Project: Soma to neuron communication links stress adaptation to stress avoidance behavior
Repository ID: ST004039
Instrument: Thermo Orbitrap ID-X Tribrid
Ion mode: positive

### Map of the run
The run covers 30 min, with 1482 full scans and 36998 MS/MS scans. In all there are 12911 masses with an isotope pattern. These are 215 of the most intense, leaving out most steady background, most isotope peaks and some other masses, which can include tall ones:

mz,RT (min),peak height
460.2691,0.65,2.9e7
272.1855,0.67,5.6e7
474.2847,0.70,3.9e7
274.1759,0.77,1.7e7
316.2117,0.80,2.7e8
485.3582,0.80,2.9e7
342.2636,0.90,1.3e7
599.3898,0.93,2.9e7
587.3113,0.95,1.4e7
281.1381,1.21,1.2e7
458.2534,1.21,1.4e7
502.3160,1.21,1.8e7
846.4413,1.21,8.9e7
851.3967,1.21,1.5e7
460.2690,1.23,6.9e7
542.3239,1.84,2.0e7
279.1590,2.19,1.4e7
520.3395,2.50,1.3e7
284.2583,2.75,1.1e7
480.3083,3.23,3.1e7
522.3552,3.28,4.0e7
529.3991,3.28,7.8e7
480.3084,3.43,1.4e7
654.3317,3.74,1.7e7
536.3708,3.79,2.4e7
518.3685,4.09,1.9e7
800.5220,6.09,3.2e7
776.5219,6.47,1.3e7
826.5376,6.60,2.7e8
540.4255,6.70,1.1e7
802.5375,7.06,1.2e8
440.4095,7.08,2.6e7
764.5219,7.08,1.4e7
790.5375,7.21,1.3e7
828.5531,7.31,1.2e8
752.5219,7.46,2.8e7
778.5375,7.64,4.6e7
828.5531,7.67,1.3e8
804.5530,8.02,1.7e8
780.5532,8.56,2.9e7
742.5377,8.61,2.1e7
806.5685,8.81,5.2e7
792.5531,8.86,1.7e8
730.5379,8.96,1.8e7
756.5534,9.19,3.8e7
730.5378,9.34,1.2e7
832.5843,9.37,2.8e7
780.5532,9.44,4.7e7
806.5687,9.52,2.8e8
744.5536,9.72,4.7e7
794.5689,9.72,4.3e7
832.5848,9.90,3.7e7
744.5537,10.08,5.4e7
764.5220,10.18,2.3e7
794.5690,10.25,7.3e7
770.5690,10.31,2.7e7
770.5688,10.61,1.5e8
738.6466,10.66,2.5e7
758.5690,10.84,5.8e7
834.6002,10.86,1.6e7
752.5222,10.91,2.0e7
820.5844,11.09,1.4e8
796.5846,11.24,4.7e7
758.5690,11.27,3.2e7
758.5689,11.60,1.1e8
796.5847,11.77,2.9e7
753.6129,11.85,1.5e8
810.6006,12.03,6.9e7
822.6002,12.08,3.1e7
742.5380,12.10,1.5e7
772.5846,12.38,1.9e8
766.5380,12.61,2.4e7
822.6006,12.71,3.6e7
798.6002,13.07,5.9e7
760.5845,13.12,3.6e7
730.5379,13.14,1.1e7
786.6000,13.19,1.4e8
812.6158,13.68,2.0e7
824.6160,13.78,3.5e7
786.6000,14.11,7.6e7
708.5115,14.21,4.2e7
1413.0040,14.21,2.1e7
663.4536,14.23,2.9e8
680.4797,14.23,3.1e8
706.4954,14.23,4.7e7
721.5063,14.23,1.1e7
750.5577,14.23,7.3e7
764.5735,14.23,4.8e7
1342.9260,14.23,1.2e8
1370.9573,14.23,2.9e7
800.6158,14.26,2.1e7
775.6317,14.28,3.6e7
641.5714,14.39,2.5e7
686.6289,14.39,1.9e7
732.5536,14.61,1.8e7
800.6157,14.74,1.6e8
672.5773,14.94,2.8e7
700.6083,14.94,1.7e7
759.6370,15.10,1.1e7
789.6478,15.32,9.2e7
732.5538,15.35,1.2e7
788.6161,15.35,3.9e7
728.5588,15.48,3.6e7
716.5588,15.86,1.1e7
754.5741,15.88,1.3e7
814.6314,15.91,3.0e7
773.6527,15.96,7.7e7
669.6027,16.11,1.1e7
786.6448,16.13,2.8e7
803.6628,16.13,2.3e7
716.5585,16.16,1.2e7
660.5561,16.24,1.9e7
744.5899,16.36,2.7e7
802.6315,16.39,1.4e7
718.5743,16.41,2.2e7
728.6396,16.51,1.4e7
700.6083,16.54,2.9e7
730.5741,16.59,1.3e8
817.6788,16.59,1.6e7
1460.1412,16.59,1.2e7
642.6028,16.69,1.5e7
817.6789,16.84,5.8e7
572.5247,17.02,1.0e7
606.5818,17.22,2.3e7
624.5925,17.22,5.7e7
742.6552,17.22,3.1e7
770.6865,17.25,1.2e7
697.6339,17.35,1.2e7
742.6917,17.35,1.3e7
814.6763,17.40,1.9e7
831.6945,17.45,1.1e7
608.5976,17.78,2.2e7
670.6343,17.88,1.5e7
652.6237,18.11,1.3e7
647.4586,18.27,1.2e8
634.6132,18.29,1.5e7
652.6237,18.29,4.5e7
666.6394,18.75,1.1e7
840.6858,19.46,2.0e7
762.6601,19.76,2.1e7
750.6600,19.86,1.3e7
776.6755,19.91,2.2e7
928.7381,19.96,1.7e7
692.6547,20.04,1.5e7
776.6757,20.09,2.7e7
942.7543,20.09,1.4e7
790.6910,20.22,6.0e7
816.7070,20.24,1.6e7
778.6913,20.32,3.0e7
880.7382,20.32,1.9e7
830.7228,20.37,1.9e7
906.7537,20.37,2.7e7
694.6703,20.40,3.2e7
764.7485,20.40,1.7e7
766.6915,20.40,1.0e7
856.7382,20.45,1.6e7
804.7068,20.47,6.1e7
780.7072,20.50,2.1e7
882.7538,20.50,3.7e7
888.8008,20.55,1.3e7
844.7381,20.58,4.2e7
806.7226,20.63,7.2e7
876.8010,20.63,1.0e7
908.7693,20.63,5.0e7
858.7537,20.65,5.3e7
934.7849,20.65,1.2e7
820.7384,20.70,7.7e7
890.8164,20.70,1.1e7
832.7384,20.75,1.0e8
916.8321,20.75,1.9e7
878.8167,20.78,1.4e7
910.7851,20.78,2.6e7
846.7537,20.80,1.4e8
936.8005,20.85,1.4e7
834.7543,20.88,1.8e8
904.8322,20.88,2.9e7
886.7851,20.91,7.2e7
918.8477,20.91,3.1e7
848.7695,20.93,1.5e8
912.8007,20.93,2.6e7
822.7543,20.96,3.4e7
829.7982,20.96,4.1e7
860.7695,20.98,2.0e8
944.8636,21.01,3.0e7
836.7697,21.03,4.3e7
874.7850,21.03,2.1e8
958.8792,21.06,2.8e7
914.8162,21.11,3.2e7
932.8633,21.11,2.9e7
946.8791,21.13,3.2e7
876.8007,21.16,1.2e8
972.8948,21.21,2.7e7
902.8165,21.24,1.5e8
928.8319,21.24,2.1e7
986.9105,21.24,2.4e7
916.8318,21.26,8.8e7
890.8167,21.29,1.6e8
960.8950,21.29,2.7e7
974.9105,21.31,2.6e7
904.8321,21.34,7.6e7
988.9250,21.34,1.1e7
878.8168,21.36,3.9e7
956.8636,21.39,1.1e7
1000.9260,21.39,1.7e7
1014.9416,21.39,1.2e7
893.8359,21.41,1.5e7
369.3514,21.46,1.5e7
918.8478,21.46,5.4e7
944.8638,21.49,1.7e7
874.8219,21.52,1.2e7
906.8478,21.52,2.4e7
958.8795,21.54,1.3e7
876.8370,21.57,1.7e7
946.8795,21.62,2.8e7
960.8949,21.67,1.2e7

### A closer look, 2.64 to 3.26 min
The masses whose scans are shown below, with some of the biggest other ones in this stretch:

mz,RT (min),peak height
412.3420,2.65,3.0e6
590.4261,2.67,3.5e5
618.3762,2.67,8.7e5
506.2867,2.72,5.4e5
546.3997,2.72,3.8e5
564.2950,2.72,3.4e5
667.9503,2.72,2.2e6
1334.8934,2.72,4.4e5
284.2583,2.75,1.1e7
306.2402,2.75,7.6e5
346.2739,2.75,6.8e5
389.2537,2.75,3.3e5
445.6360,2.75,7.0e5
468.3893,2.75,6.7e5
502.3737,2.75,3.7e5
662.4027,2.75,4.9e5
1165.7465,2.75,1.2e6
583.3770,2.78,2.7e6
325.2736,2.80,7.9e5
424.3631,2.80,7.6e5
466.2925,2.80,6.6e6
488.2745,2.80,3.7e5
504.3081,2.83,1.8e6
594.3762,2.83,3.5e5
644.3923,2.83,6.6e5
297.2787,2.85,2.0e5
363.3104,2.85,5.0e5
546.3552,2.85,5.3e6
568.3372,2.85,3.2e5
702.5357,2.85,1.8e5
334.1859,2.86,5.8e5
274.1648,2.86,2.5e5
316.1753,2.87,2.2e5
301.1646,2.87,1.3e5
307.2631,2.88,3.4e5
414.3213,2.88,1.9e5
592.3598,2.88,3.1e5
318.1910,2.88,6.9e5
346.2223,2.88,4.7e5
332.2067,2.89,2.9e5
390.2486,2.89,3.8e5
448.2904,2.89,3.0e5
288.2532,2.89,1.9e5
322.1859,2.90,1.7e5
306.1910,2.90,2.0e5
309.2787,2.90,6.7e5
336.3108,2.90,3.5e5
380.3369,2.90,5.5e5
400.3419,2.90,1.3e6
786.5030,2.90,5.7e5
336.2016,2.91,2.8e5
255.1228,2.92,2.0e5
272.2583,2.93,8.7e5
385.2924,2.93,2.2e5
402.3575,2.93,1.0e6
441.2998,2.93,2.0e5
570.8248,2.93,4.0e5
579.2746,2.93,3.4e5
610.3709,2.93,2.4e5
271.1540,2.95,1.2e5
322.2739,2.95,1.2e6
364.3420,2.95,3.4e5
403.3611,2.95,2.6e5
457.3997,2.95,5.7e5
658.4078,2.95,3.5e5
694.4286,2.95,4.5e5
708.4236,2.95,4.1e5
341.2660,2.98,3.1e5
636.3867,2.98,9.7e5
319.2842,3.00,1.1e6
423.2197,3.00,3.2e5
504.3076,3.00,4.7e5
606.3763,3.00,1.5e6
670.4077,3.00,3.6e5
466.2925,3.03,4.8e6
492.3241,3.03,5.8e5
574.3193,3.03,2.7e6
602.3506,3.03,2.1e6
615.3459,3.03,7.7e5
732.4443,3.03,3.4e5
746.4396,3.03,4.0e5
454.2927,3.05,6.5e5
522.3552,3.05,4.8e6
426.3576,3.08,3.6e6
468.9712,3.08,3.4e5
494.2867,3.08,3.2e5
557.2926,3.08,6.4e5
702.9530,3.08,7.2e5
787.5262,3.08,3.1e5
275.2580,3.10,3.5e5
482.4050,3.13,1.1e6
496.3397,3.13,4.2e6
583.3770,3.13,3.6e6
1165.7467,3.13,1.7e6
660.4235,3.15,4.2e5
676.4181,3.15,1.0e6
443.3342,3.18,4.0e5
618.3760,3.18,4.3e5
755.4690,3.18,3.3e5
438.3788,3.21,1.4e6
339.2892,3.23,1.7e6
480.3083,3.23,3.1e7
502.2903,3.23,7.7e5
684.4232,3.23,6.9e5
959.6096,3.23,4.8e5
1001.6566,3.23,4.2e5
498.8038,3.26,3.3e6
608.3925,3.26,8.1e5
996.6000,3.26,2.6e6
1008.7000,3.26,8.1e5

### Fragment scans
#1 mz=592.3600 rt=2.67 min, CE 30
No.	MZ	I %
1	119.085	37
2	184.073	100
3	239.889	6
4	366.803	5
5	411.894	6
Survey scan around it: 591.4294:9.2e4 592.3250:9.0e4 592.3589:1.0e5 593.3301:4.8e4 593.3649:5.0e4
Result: Tentative composition C29H55NO9P+. This scan alone may not settle the call. (p = 0.71).
Assigned peaks:
119.085 = C9H11+
184.073 = C5H15NO4P+

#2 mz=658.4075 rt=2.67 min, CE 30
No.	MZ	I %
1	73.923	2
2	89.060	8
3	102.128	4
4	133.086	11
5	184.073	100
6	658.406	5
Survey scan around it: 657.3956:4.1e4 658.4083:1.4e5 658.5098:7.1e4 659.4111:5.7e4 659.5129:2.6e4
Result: A weak lead: PS O-28:4, C34H60NO9P, [M+H]+. (p = 0.57).
Assigned peaks:
184.073 = C5H15NO4P+
658.406 = precursor

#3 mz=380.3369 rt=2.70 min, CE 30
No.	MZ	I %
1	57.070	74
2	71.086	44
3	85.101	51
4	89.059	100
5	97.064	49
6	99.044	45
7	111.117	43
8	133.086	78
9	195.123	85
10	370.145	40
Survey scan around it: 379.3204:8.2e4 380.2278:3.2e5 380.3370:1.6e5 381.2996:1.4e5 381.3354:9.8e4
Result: Tentatively 3,6,9,12-Tetraoxatetracosan-1-ol, CCCCCCCCCCCCOCCOCCOCCOCCO or a related isomer (C20H42O5, [M+NH4]+). (p = 0.69) The spectrum may be mixed.
Assigned peaks:
57.070 = C4H9+
71.086 = C5H11+
85.101 = C6H13+
97.064 = C6H9O+
99.044 = C5H7O2+
111.117 = C8H15+
195.123 = C8H19O5+

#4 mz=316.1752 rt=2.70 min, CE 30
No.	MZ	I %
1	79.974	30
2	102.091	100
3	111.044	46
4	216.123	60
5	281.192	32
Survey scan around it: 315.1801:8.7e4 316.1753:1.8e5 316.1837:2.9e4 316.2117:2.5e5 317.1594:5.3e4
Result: Tentative composition C15H26NO6+. This scan alone may not settle the call. (p = 0.90) The spectrum may be mixed.
Assigned peaks:
102.091 = C5H12NO+
111.044 = C6H7O2+
216.123 = C10H18NO4+

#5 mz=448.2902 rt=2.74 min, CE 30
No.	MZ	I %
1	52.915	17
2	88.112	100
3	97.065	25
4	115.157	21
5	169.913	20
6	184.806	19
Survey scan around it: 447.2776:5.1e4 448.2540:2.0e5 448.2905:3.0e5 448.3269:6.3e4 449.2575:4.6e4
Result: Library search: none. Formula candidates: C22H42NO8+, score 0.36. Fragments with one fitting formula: 97.065 C6H9O+, 88.112 C5H14N+.

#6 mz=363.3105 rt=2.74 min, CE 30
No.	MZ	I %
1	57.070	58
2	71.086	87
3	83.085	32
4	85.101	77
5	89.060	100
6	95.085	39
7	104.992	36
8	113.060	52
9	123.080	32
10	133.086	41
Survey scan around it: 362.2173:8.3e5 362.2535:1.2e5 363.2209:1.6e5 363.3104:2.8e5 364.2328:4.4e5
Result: [M+H]+ of C20H42O5; probably 3,6,9,12-Tetraoxatetracosan-1-ol, CCCCCCCCCCCCOCCOCCOCCOCCO or a near isomer. (p = 0.84) The spectrum may be mixed.
Assigned peaks:
57.070 = C4H9+
71.086 = C5H11+
83.085 = C6H11+
85.101 = C6H13+
95.085 = C7H11+
113.060 = C6H9O2+
123.080 = C8H11O+

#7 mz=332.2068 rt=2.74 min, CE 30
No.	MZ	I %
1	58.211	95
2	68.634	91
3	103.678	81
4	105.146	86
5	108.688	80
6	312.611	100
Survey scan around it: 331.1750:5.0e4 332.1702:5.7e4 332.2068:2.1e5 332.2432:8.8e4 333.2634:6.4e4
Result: Tentative composition C16H30NO6+. This scan alone may not settle the call. Much of the strong signal is not assigned to this ion.

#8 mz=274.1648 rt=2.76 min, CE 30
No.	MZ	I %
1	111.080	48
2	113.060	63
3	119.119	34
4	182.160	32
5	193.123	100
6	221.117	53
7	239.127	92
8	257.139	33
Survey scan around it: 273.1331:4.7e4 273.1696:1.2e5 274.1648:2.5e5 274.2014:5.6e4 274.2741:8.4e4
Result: Likely formula C13H20O5 ([M+NH4]+, ion C13H24NO5+). (p = 0.94).
Assigned peaks:
111.080 = C7H11O+
113.060 = C6H9O2+
221.117 = C13H17O3+ (2 H2O + NH3 lost)
239.127 = C13H19O4+ (H2O + NH3 lost)
257.139 = C13H21O5+ (NH3 lost)

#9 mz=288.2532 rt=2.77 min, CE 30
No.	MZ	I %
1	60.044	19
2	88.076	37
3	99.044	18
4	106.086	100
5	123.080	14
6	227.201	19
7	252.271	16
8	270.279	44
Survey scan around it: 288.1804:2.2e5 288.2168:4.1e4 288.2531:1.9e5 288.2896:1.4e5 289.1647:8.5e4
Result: [M+H]+ of C16H33NO3; probably Lauryl diethanolamide, CCCCCCCCCCCC(=O)N(CCO)CCO or a near isomer. (p = 0.74) The spectrum may be mixed.
Assigned peaks:
60.044 = C2H6NO+
88.076 = C4H10NO+
99.044 = C5H7O2+
106.086 = C4H12NO2+
123.080 = C8H11O+
227.201 = C14H27O2+ (C2H7NO lost)

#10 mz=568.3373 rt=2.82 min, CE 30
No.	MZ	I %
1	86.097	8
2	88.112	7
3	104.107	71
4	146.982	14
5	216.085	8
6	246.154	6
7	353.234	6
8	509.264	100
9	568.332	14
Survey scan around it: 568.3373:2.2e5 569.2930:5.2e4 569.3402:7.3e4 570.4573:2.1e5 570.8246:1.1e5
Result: Likely formula C28H52NO7P ([M+Na]+, ion C28H52NNaO7P+). (p = 0.92).
Assigned peaks:
86.097 = C5H12N+
88.112 = C5H14N+
104.107 = C5H14NO+
146.982 = C2H5NaO4P+
509.264 = C25H43NaO7P+ (C3H9N lost)
568.332 = precursor

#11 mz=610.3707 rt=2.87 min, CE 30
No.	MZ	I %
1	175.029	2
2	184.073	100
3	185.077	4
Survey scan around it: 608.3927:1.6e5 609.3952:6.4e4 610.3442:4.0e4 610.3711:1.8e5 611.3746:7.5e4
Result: Probably PC 21:1;O2, C29H56NO10P, as [M+H]+. (p = 0.72).
Assigned peaks:
184.073 = C5H15NO4P+

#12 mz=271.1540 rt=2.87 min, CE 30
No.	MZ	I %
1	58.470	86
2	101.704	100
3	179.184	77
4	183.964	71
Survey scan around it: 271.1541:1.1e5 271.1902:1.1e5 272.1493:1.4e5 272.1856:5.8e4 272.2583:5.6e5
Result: Tentative composition C14H23O5+. This ion alone may not settle the call. Much of the strong signal is not assigned to this ion. The spectrum may be mixed.

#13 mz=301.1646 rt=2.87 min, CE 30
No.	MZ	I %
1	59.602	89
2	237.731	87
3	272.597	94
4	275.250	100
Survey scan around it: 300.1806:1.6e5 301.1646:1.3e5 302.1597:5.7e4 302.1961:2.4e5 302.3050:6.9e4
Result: Composition C15H25O6+; not identified further. This ion alone may not settle the call. Much of the strong signal is not assigned to this ion.

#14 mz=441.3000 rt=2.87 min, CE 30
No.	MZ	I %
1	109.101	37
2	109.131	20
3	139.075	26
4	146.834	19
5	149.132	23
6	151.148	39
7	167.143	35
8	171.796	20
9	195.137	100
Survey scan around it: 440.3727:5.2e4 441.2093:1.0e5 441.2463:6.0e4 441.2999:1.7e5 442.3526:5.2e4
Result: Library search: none. Formula: undetermined. Fragments with one fitting formula: 149.132 C11H17+, 109.101 C8H13+. The spectrum may be mixed.

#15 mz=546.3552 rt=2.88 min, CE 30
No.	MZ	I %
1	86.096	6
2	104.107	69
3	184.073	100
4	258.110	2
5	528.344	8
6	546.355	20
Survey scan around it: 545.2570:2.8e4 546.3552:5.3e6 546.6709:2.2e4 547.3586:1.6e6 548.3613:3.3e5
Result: Elutes with scan 10, and together they fit one molecule, C28H52NO7P, as [M+Na]+ there and [M+H]+ here. [M+H]+ of LPC 20:3, C28H52NO7P (rule-based lipid annotation).
Assigned peaks:
86.096 = C5H12N+
104.107 = C5H14NO+
184.073 = C5H15NO4P+
528.344 = C28H51NO6P+ (H2O lost)
546.355 = precursor

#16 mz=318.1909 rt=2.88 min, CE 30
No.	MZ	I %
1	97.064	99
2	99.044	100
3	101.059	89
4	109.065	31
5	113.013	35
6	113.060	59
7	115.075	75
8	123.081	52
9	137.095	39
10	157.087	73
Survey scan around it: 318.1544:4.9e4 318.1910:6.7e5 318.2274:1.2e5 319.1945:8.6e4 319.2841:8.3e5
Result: Likely formula C15H24O6 ([M+NH4]+, ion C15H28NO6+). (p = 0.88).
Assigned peaks:
97.064 = C6H9O+
99.044 = C5H7O2+
101.059 = C5H9O2+
109.065 = C7H9O+
113.060 = C6H9O2+
115.075 = C6H11O2+
123.081 = C8H11O+
137.095 = C9H13O+
157.087 = C8H13O3+

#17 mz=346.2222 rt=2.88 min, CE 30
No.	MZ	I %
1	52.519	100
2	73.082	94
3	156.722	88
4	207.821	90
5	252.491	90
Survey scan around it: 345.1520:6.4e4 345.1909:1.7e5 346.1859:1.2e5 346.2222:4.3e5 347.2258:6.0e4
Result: Tentative composition C17H32NO6+. This scan alone may not settle the call. Much of the strong signal is not assigned to this ion.

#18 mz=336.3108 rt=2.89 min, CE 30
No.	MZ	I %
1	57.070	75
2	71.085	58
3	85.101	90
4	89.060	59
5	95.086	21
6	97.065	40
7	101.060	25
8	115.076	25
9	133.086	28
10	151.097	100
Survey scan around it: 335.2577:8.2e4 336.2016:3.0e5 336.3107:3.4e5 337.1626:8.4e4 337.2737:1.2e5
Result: [M+NH4]+ of C18H38O4; probably Triethylene Glycol Monododecyl Ether, CCCCCCCCCCCCOCCOCCOCCO or a near isomer. (p = 0.74) The spectrum may be mixed.
Assigned peaks:
57.070 = C4H9+
71.085 = C5H11+
85.101 = C6H13+
95.086 = C7H11+
97.065 = C6H9O+
101.060 = C5H9O2+
115.076 = C6H11O2+
151.097 = C6H15O4+

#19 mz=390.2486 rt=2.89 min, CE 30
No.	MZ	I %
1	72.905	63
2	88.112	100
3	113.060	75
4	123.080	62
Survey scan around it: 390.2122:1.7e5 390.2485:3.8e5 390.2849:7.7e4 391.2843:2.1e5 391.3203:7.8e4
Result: Tentative composition C19H36NO7+. This scan alone may not settle the call. (p = 0.82).
Assigned peaks:
88.112 = C5H14N+
113.060 = C6H9O2+
123.080 = C8H11O+

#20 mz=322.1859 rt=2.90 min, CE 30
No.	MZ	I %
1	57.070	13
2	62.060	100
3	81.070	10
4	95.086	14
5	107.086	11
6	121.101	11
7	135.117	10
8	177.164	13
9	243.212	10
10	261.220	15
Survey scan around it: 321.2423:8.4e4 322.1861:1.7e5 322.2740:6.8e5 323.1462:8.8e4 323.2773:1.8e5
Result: Tentative composition C14H28NO7+. (p = 0.54) The spectrum may be mixed.
Assigned peaks:
57.070 = C4H9+
62.060 = C2H8NO+
81.070 = C6H9+
95.086 = C7H11+
107.086 = C8H11+
121.101 = C9H13+
135.117 = C10H15+
177.164 = C13H21+

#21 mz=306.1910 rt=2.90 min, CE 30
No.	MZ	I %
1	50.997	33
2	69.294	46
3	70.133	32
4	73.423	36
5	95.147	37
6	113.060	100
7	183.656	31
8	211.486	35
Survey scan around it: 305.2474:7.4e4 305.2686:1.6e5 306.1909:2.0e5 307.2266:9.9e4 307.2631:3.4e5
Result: Composition C14H28NO6+; not identified further. This scan alone may not settle the call. Much of the strong signal is not assigned to this ion.

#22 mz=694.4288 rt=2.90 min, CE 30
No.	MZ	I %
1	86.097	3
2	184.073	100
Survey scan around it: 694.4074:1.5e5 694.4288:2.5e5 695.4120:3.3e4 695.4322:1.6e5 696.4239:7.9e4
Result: Tentative composition C34H65NO11P+. This ion alone may not settle the call. (p = 0.64).
Assigned peaks:
184.073 = C5H15NO4P+

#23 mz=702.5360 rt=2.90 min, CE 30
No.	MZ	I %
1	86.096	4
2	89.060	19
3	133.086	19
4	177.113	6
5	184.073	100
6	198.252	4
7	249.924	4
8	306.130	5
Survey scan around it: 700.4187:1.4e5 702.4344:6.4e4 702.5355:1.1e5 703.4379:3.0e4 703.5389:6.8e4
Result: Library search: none. Formula: undetermined. Fragments with one fitting formula: 133.086 C6H13O3+, 89.060 C4H9O2+. Commonly read as 133.086 (polyethylene glycol unit), 89.060 (polyethylene glycol unit), though other structures fit.

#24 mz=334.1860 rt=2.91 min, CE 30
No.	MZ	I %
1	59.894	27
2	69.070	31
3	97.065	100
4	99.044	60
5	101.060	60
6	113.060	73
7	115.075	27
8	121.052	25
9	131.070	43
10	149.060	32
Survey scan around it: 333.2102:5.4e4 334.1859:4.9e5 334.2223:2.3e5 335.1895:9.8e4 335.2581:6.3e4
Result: Composition C15H28NO7+; not identified further. This scan alone may not settle the call. (p = 0.95).
Assigned peaks:
69.070 = C5H9+
97.065 = C6H9O+
99.044 = C5H7O2+
101.060 = C5H9O2+
113.060 = C6H9O2+
115.075 = C6H11O2+
131.070 = C6H11O3+

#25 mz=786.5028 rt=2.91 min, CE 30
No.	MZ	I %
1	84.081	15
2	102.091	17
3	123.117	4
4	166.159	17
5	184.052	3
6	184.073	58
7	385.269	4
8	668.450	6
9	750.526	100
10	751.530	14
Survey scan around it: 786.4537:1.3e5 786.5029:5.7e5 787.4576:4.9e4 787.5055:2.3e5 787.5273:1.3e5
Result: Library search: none. Formula: undetermined. Mass differences fit HCl to 750.526. Fragments with one fitting formula: 166.159 C11H20N+, 102.091 C5H12NO+, 84.081 C5H10N+. Commonly read as 84.081 (lysine or pipecolate immonium), though other structures fit.

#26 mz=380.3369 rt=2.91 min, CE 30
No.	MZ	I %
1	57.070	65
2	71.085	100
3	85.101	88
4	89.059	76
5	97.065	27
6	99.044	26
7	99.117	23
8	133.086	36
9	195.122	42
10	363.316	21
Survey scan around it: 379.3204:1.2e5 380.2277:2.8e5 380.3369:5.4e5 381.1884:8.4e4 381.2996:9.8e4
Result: Tentatively 3,6,9,12-Tetraoxatetracosan-1-ol, CCCCCCCCCCCCOCCOCCOCCOCCO or a related isomer (C20H42O5, [M+NH4]+). (p = 0.52).
Assigned peaks:
57.070 = C4H9+
71.085 = C5H11+
85.101 = C6H13+
97.065 = C6H9O+
99.044 = C5H7O2+
99.117 = C7H15+
195.122 = C8H19O5+

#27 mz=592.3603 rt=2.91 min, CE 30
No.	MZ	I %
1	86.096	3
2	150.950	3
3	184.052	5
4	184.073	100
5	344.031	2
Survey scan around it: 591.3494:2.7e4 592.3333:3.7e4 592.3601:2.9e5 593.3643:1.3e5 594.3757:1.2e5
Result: Tentative composition C29H55NO9P+. This scan alone may not settle the call. (p = 0.70).
Assigned peaks:
184.073 = C5H15NO4P+

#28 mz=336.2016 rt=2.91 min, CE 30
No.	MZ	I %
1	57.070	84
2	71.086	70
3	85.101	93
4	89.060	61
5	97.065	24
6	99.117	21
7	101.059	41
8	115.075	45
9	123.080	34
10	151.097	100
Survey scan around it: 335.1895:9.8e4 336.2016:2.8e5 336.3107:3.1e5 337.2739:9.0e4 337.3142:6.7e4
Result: Likely formula C15H26O7 ([M+NH4]+, ion C15H30NO7+). This scan alone may not settle the call. (p = 0.70) The spectrum may be mixed.
Assigned peaks:
57.070 = C4H9+
71.086 = C5H11+
85.101 = C6H13+
89.060 = C4H9O2+
97.065 = C6H9O+
99.117 = C7H15+
101.059 = C5H9O2+
115.075 = C6H11O2+
123.080 = C8H11O+
151.097 = C6H15O4+

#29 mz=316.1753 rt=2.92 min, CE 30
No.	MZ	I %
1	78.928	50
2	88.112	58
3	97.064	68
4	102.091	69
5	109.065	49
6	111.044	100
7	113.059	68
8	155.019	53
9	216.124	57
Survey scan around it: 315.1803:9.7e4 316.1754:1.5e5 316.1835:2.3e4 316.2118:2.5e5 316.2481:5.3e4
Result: Tentative composition C15H26NO6+. (p = 0.65) The spectrum may be mixed.
Assigned peaks:
88.112 = C5H14N+
97.064 = C6H9O+
102.091 = C5H12NO+
109.065 = C7H9O+
111.044 = C6H7O2+
113.059 = C6H9O2+

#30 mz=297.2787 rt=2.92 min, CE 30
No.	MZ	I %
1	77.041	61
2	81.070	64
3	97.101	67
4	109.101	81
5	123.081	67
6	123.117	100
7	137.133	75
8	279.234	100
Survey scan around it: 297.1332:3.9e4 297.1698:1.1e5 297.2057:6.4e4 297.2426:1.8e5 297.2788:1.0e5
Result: Tentative composition C19H37O2+. (p = 0.85) The spectrum may be mixed.
Assigned peaks:
81.070 = C6H9+
97.101 = C7H13+
109.101 = C8H13+
123.081 = C8H11O+
123.117 = C9H15+
137.133 = C10H17+

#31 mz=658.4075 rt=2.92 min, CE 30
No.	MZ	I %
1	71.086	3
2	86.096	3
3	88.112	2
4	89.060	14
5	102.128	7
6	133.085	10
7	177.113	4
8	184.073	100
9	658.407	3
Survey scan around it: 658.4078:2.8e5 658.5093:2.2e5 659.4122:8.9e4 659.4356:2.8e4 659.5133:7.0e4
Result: A weak lead: PS O-28:4, C34H60NO9P, [M+H]+. (p = 0.57).
Assigned peaks:
102.128 = C6H16N+
184.073 = C5H15NO4P+
658.407 = precursor

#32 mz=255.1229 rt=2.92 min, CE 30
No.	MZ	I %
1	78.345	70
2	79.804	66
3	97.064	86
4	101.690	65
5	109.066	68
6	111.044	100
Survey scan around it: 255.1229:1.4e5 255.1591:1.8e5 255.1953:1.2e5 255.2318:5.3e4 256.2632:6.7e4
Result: Tentative composition C13H19O5+. The spectrum may be mixed.

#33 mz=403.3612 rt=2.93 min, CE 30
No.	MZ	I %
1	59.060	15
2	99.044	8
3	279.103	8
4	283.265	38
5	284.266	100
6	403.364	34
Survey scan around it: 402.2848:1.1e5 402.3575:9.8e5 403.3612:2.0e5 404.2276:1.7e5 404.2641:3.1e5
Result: Tentative composition C23H48NO4+. The selected precursor is its M+1 isotope peak. The spectrum may be mixed.

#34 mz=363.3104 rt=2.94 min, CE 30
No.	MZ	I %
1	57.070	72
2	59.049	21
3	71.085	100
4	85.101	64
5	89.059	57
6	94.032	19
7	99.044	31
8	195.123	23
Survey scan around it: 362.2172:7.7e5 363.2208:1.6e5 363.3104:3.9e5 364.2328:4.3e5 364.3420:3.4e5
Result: [M+H]+ of C20H42O5; probably 3,6,9,12-Tetraoxatetracosan-1-ol, CCCCCCCCCCCCOCCOCCOCCOCCO or a near isomer. (p = 0.85). Likely class: Organooxygen compounds.
Assigned peaks:
57.070 = C4H9+
59.049 = C3H7O+
71.085 = C5H11+
85.101 = C6H13+
99.044 = C5H7O2+

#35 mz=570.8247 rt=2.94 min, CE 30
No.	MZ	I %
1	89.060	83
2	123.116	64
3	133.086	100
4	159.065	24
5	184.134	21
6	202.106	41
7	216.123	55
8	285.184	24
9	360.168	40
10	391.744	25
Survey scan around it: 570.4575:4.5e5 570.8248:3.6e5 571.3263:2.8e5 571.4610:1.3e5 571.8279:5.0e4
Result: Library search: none. Formula: undetermined. Fragments with one fitting formula: 133.086 C6H13O3+, 123.116 C9H15+, 89.060 C4H9O2+. Commonly read as 133.086 (polyethylene glycol unit), 89.060 (polyethylene glycol unit), though other structures fit. The spectrum may be mixed.

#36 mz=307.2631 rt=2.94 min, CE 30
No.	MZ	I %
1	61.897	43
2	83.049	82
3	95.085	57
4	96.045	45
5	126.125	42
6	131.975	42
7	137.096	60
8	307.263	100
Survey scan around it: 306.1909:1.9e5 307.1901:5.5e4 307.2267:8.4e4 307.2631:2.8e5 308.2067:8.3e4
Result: Tentative composition C20H35O2+. (p = 0.79).
Assigned peaks:
83.049 = C5H7O+
95.085 = C7H11+
137.096 = C9H13O+
307.263 = precursor
Structure candidates for C20H34O2 [M+H]+, most likely first:
CC1=CCOC1CC1C(C)(O)CCC2C(C)(C)CCCC21C (0.08)
16-hydroxy-2,6,10,14-tetramethylhexadeca-2,6,10-trien-4-one, CC(C)=CC(=O)CC(C)=CCCC(C)=CCCC(C)CCO (0.05)
not listed (0.87)

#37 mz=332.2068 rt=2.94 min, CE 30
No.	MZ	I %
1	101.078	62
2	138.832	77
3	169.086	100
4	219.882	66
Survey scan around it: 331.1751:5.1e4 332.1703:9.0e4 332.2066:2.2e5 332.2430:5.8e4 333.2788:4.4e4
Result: Tentative composition C16H30NO6+. This scan alone may not settle the call. Much of the strong signal is not assigned to this ion.

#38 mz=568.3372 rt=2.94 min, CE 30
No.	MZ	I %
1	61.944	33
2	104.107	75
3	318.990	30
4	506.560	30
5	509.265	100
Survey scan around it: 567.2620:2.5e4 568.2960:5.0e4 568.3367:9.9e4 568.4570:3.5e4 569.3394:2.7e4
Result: Elutes with scan 15, and together they fit one molecule, C28H52NO7P, as [M+H]+ there and [M+Na]+ here. So this ion is probably C28H52NNaO7P+.

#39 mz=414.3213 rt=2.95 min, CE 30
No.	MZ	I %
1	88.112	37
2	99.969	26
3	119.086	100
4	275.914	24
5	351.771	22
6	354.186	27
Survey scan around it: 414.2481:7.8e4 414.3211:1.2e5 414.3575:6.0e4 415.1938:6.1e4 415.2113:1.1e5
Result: Tentative composition C23H44NO5+. This scan alone may not settle the call. (p = 0.86) The spectrum may be mixed.
Assigned peaks:
88.112 = C5H14N+
119.086 = C9H11+

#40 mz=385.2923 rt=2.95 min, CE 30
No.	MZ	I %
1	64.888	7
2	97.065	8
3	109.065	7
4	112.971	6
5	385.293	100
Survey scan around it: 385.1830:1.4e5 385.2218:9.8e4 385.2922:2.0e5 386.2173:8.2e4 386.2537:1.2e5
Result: This mass peaks at the same time as that of scan 6, and the two masses fit one molecule, C20H42O5, as [M+H]+ there and [M+Na]+ here. Tentatively 3,6,9,12-Tetraoxatetracosan-1-ol, CCCCCCCCCCCCOCCOCCOCCOCCO or a related isomer (C20H42O5, [M+Na]+). This ion alone may not settle the call. (p = 0.51) The spectrum may be mixed.
Assigned peaks:
97.065 = C6H9O+
109.065 = C7H9O+
385.293 = precursor

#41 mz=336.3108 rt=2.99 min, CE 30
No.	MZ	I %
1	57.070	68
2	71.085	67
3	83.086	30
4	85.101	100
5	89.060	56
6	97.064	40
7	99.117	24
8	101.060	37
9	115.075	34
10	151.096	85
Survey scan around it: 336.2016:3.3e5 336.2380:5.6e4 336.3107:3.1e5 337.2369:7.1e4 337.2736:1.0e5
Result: Tentatively Triethylene Glycol Monododecyl Ether, CCCCCCCCCCCCOCCOCCOCCO or a related isomer (C18H38O4, [M+NH4]+). (p = 0.50) The spectrum may be mixed.
Assigned peaks:
57.070 = C4H9+
71.085 = C5H11+
83.086 = C6H11+
85.101 = C6H13+
97.064 = C6H9O+
99.117 = C7H15+
101.060 = C5H9O2+
115.075 = C6H11O2+
151.096 = C6H15O4+

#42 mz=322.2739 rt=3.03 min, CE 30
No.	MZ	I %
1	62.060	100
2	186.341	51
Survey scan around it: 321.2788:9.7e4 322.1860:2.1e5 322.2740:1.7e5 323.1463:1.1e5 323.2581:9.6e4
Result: A weak lead: NAE 18:3, C20H35NO2, [M+H]+. This scan alone may not settle the call. (p = 0.67) The spectrum may be mixed.
Assigned peaks:
62.060 = C2H8NO+

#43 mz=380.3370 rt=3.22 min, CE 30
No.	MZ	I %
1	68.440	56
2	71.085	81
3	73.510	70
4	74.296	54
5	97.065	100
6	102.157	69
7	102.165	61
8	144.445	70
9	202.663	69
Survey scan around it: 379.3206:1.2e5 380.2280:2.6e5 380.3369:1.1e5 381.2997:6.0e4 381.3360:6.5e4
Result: Composition C20H46NO5+; not identified further. This scan alone may not settle the call. Much of the strong signal is not assigned to this ion. The spectrum may be mixed.

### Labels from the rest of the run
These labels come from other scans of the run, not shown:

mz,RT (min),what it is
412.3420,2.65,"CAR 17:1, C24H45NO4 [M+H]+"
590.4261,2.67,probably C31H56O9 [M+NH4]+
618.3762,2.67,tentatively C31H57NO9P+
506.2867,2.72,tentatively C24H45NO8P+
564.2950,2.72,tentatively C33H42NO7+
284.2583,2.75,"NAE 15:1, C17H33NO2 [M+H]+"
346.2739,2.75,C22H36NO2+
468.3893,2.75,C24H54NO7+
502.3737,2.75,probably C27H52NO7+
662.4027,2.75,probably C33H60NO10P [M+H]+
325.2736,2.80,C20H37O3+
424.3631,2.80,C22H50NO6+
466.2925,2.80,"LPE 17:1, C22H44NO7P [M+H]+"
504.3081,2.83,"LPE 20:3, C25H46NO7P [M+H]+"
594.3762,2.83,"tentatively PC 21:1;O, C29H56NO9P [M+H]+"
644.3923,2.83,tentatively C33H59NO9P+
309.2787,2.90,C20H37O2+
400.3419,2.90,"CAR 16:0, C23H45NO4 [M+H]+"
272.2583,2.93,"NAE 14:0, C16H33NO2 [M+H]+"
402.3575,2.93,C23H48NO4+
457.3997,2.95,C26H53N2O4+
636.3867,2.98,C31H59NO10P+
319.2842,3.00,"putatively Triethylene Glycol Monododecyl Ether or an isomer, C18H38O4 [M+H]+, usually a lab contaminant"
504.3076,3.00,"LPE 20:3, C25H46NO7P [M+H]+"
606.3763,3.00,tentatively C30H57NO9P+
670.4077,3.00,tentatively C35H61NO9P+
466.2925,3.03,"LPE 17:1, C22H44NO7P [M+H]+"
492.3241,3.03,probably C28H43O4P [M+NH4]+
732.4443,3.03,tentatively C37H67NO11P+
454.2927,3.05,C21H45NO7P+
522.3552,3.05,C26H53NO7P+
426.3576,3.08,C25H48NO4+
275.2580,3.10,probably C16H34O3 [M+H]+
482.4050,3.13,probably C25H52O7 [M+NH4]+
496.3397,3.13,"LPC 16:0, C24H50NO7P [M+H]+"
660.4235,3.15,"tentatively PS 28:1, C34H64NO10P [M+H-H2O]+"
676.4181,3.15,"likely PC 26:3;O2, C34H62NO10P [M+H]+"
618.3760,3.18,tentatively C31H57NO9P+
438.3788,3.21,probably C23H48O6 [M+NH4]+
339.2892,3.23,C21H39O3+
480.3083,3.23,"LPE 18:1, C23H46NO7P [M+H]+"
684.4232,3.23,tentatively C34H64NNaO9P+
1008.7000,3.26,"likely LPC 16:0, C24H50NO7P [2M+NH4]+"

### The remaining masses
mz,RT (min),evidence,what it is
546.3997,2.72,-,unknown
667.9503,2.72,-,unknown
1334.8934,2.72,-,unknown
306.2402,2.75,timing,probably [M+Na]+ of the molecule that gives 284.2583 (NAE 15:1)
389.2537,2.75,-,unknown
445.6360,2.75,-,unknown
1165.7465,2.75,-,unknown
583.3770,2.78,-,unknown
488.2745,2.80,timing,probably [M+Na]+ of the molecule that gives 466.2925 (LPE 17:1)
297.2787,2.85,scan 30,tentatively C19H37O2+ (the spectrum may be mixed)
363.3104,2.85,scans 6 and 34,"likely 3,6,9,12-Tetraoxatetracosan-1-ol or an isomer, C20H42O5 [M+H]+ (the spectrum may be mixed), usually a lab contaminant"
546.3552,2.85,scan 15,"LPC 20:3, C28H52NO7P [M+H]+"
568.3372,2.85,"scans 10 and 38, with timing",probably [M+Na]+ of the molecule that gives 546.3552 (LPC 20:3)
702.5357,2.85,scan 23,unknown
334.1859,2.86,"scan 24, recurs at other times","probably C15H28NO7+ (perhaps background, or a peak's tail)"
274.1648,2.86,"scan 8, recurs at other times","probably C13H20O5 [M+NH4]+ (perhaps background, or a peak's tail)"
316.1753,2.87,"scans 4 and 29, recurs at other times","tentatively C15H26NO6+ (the spectrum may be mixed) (perhaps background, or a peak's tail)"
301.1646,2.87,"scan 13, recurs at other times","probably C15H25O6+ (the spectrum may be mixed) (perhaps background, or a peak's tail)"
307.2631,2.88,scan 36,tentatively C20H35O2+
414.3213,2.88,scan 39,tentatively C23H44NO5+ (the spectrum may be mixed)
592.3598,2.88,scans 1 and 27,tentatively C29H55NO9P+
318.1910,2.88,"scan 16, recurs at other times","probably C15H24O6 [M+NH4]+ (perhaps background, or a peak's tail)"
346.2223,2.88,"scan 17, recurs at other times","tentatively C17H32NO6+ (the spectrum may be mixed) (perhaps background, or a peak's tail)"
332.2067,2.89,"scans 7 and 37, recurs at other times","tentatively C16H30NO6+ (the spectrum may be mixed) (perhaps background, or a peak's tail)"
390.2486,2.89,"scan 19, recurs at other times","tentatively C19H36NO7+ (perhaps background, or a peak's tail)"
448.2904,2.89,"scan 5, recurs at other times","unknown (perhaps background, or a peak's tail)"
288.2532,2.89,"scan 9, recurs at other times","likely Lauryl diethanolamide or an isomer, C16H33NO3 [M+H]+ (the spectrum may be mixed), usually a lab contaminant (perhaps background, or a peak's tail)"
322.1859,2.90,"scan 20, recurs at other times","tentatively C14H28NO7+ (the spectrum may be mixed) (perhaps background, or a peak's tail)"
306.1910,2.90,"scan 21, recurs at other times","probably C14H28NO6+ (the spectrum may be mixed) (perhaps background, or a peak's tail)"
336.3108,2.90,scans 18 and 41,"likely Triethylene Glycol Monododecyl Ether or an isomer, C18H38O4 [M+NH4]+ (the spectrum may be mixed), usually a lab contaminant"
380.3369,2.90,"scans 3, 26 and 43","tentatively 3,6,9,12-Tetraoxatetracosan-1-ol or an isomer, C20H42O5 [M+NH4]+ (the spectrum may be mixed), usually a lab contaminant"
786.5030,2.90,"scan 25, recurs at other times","unknown (perhaps background, or a peak's tail)"
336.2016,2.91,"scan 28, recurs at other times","probably C15H26O7 [M+NH4]+ (the spectrum may be mixed) (perhaps background, or a peak's tail)"
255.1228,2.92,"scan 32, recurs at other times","tentatively C13H19O5+ (the spectrum may be mixed) (perhaps background, or a peak's tail)"
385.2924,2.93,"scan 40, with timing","probably [M+Na]+ of the molecule that gives 363.3104 (likely 3,6,9,12-Tetraoxatetracosan-1-ol or an isomer), usually a lab contaminant"
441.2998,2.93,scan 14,unknown
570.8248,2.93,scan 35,unknown
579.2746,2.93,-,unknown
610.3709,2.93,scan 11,"likely PC 21:1;O2, C29H56NO10P [M+H]+"
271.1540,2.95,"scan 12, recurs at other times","tentatively C14H23O5+ (the spectrum may be mixed) (perhaps background, or a peak's tail)"
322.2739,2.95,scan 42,"tentatively NAE 18:3, C20H35NO2 [M+H]+ (the spectrum may be mixed)"
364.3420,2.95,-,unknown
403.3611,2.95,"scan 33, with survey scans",probably an isotope peak of 402.3575
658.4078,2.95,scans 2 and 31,"tentatively PS O-28:4, C34H60NO9P [M+H]+"
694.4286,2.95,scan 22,tentatively C34H65NO11P+
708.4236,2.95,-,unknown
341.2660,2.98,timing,"probably [M+Na]+ of the molecule that gives 336.3108 (likely Triethylene Glycol Monododecyl Ether or an isomer), usually a lab contaminant"
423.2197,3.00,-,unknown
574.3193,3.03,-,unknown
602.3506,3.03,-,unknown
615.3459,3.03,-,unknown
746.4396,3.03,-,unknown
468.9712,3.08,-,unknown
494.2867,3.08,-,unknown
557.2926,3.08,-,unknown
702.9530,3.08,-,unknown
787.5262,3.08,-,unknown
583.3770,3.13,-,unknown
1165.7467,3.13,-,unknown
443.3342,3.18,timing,probably [M+Na]+ of the molecule that gives 438.3788 (C23H48O6)
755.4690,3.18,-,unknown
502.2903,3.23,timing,probably [M+Na]+ of the molecule that gives 480.3083 (LPE 18:1)
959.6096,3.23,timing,probably [2M+H]+ of the molecule that gives 480.3083 (LPE 18:1)
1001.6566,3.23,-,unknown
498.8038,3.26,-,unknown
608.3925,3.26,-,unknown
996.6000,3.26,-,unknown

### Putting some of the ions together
- At 2.75 min, 2 masses probably come from one molecule, NAE 15:1 (C17H33NO2): 284.2583 [M+H]+ and 306.2402 [M+Na]+.
- At 2.80 min, 2 masses probably come from one molecule, LPE 17:1 (C22H44NO7P): 466.2925 [M+H]+ and 488.2745 [M+Na]+.
- At 2.85 min, 2 masses probably come from one molecule, LPC 20:3 (C28H52NO7P): 546.3552 [M+H]+ and 568.3372 [M+Na]+.
- At 2.85 min, 2 masses probably come from one molecule, likely 3,6,9,12-Tetraoxatetracosan-1-ol or an isomer (C20H42O5), usually a lab contaminant: 363.3104 [M+H]+ and 385.2924 [M+Na]+.
- At 2.90 min, 2 masses probably come from one molecule, likely Triethylene Glycol Monododecyl Ether or an isomer (C18H38O4), usually a lab contaminant: 336.3108 [M+NH4]+ and 341.2660 [M+Na]+.
- At 3.21 min, 2 masses probably come from one molecule, C23H48O6: 438.3788 [M+NH4]+ and 443.3342 [M+Na]+.
- At 3.23 min, 3 masses probably come from one molecule, LPE 18:1 (C23H46NO7P): 480.3083 [M+H]+, 502.2903 [M+Na]+ and 959.6096 [2M+H]+.